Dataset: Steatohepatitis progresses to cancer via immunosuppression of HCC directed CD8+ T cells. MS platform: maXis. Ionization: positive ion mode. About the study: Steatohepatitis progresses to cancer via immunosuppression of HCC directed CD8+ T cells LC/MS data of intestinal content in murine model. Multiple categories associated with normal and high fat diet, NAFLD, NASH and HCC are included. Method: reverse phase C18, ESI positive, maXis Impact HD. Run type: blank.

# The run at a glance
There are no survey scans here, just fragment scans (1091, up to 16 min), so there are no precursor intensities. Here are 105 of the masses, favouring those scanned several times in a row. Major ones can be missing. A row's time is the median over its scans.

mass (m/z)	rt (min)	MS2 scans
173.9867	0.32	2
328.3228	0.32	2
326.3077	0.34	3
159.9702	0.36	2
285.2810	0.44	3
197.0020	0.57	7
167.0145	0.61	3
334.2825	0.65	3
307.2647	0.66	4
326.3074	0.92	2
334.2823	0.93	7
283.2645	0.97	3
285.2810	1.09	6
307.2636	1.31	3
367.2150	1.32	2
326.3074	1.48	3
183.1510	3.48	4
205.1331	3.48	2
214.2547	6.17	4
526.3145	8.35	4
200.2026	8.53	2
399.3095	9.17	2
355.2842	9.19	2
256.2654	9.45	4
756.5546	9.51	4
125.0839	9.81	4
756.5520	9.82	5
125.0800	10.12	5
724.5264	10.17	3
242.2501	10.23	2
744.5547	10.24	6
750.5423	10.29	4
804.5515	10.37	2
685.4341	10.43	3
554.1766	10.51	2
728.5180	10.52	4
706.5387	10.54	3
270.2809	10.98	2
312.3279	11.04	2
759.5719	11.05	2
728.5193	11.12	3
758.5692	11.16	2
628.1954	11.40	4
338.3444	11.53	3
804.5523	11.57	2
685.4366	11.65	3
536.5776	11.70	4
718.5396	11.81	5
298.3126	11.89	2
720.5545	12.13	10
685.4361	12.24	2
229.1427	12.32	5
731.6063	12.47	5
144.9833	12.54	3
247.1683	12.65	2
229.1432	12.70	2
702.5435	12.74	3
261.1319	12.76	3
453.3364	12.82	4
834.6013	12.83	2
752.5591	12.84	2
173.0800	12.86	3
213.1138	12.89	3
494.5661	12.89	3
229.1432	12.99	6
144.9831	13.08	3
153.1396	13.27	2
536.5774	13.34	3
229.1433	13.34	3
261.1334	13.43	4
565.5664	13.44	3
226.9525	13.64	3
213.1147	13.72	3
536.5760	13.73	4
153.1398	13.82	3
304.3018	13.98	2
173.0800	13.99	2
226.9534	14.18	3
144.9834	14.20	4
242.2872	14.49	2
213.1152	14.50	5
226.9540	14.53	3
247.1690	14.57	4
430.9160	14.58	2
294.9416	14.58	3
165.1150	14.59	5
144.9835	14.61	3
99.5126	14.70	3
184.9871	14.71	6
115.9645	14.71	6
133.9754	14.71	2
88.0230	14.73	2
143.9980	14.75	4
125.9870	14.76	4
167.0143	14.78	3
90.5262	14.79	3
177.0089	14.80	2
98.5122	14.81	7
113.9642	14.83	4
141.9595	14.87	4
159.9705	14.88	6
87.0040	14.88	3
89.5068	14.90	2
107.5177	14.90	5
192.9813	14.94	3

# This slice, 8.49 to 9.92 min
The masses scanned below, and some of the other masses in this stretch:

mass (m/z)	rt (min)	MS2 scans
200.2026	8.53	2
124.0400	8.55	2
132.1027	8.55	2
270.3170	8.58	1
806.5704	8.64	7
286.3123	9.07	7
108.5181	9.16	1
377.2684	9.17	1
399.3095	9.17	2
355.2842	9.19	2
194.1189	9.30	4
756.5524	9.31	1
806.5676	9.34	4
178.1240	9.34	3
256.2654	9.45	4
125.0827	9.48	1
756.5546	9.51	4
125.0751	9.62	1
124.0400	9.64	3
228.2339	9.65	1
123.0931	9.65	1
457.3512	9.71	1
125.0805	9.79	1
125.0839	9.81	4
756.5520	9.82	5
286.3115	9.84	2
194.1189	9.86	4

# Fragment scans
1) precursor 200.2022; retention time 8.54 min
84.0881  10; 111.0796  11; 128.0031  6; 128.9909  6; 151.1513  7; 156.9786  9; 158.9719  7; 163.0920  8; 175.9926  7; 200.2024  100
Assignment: Tentative composition C12H26NO+. A better scan would help confirm this.

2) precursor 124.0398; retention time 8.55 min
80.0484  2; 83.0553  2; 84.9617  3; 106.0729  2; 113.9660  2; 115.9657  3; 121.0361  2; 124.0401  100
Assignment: Composition C6H6NO2+; not identified further. A better scan would help confirm this.

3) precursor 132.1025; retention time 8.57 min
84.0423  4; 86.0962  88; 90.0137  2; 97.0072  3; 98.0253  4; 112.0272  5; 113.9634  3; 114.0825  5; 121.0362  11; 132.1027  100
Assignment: C6H14NO2+; most likely C6H13NO2 as [M+H]+. No structure assigned. A better scan would help confirm this.
Chance of each structure for C6H13NO2 [M+H]+: Isoleucine, CCC(C)C(N)C(=O)O, p=0.11; Leucine, CC(C)CC(N)C(=O)O, p=0.05; 3-aminopentan-3-yl formate, CCC(N)(CC)OC=O, p=0.03; something else, p=0.81
Assigned peaks: 86.0962 = C5H12N+ (CH2O2 lost); 132.1027 = precursor

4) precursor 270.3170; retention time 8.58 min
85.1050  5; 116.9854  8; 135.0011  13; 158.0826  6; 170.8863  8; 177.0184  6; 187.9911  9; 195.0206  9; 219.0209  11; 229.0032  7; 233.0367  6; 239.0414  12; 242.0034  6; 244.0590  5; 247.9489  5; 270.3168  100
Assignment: Tentative composition C18H40N+. A better scan would help confirm this.

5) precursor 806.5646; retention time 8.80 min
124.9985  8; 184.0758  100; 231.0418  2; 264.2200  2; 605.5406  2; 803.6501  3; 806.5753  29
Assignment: Lipid: PC 38:6 (C46H80NO8P, [M+H]+).
Assigned peaks: 124.9985 = C2H6O4P+; 184.0758 = C12H10NO+; 806.5753 = precursor

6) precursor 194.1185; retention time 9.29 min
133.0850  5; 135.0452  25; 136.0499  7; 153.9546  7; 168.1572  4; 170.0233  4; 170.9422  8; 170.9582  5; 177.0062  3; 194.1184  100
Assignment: Composition C11H16NO2+; not identified further. A better scan would help confirm this.

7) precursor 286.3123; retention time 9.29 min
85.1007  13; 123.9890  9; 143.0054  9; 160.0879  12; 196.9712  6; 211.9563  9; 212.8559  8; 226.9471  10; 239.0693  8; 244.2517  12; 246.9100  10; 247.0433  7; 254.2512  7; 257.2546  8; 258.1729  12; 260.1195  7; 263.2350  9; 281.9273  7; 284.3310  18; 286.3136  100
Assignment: Tentative composition C18H40NO+. A better scan would help confirm this.

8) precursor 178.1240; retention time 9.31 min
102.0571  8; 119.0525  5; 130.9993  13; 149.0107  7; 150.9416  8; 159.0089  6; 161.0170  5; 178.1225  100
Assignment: Composition C11H16NO+; not identified further. A better scan would help confirm this.

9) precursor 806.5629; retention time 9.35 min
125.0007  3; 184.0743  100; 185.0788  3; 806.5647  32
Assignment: C46H81NO8P+; most likely C46H80NO8P as [M+H]+. No structure assigned.

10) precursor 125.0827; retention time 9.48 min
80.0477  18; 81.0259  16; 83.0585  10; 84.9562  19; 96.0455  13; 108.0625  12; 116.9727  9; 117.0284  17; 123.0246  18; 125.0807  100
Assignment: Tentative composition C5H9N4+. A better scan would help confirm this.

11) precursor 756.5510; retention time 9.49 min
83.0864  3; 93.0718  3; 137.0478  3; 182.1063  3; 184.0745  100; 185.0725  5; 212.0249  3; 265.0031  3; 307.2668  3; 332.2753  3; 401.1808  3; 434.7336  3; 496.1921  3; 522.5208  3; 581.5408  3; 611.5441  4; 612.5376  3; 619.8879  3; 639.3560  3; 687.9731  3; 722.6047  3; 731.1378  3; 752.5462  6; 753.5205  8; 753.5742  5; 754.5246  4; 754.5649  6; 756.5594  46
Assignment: Level 3: PC 34:3 | C42H78NO8P | [M+H]+.

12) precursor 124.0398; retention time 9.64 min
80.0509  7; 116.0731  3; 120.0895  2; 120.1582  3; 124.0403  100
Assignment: Tentatively nicotinic acid, O=C(O)c1cccnc1 (C6H5NO2, [M+H]+).

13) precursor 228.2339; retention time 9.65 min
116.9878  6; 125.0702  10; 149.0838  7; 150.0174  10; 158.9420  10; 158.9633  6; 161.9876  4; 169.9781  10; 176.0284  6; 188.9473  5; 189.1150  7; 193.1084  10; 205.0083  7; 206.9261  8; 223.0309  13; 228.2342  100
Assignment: Tentative composition C14H30NO+. A better scan would help confirm this.

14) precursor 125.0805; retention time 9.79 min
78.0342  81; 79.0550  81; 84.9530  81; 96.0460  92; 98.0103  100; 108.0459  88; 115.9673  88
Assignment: Reads as inorganic or metal-containing ion. A better scan would help confirm this.

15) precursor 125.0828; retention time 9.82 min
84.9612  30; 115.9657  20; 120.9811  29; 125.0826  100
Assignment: Tentative composition C5H9N4+. A better scan would help confirm this.

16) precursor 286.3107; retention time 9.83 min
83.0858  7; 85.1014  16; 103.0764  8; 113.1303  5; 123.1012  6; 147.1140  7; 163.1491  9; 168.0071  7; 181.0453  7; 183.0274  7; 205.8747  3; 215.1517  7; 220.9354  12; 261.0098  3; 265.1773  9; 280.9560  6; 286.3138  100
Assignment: Tentative composition C18H40NO+. A better scan would help confirm this.

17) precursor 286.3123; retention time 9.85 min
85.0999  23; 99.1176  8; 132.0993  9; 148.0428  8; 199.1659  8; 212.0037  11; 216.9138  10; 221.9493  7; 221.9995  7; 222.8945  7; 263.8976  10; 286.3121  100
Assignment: Tentative composition C18H40NO+. A better scan would help confirm this.

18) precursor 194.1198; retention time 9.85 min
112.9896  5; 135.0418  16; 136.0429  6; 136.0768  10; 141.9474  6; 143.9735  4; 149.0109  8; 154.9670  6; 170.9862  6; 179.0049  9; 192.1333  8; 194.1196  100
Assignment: Composition C11H16NO2+; not identified further. A better scan would help confirm this.

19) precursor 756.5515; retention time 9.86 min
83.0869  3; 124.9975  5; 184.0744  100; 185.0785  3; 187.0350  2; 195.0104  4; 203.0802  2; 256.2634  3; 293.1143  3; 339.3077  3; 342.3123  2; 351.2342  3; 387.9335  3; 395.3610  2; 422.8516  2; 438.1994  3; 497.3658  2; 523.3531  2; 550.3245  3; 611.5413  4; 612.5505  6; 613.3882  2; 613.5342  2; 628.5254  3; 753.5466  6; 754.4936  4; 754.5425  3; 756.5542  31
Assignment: PC 34:3, C42H78NO8P, [M+H]+; phosphatidylcholine by its class-specific fragments.

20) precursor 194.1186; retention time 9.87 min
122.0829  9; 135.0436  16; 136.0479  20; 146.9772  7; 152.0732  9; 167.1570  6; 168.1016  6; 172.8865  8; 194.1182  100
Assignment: Composition C11H16NO2+; not identified further. A better scan would help confirm this.

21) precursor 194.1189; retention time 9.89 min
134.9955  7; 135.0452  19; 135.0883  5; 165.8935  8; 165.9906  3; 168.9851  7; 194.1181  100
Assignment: Composition C11H16NO2+; not identified further. A better scan would help confirm this.

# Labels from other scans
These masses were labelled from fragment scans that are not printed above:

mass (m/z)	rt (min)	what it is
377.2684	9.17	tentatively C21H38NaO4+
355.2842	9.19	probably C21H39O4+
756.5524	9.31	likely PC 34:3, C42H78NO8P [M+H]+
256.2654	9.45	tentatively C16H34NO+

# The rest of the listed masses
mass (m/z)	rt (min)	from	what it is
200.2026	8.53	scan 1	tentatively C12H26NO+
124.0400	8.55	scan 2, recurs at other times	probably C6H6NO2+ (perhaps background, or a peak's tail)
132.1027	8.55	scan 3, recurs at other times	probably C6H13NO2 [M+H]+ (perhaps background, or a peak's tail)
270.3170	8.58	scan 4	tentatively C18H40N+
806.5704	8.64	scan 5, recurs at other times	PC 38:6, C46H80NO8P [M+H]+ (perhaps background, or a peak's tail)
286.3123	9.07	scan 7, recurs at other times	tentatively C18H40NO+ (perhaps background, or a peak's tail)
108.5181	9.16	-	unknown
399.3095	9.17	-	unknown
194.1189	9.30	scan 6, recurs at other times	probably C11H16NO2+ (perhaps background, or a peak's tail)
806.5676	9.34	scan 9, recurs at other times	probably C46H80NO8P [M+H]+ (perhaps background, or a peak's tail)
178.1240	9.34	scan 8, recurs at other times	probably C11H16NO+ (perhaps background, or a peak's tail)
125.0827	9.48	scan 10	tentatively C5H9N4+
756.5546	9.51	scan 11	PC 34:3, C42H78NO8P [M+H]+
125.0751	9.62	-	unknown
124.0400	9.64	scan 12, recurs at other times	tentatively nicotinic acid, C6H5NO2 [M+H]+ (perhaps background, or a peak's tail)
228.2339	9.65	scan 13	tentatively C14H30NO+
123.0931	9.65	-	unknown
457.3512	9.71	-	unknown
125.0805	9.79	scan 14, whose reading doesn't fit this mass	unknown
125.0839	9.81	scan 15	tentatively C5H9N4+
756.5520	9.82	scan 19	PC 34:3, C42H78NO8P [M+H]+
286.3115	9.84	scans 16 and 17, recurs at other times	tentatively C18H40NO+ (perhaps background, or a peak's tail)
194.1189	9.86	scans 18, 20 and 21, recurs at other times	probably C11H16NO2+ (perhaps background, or a peak's tail)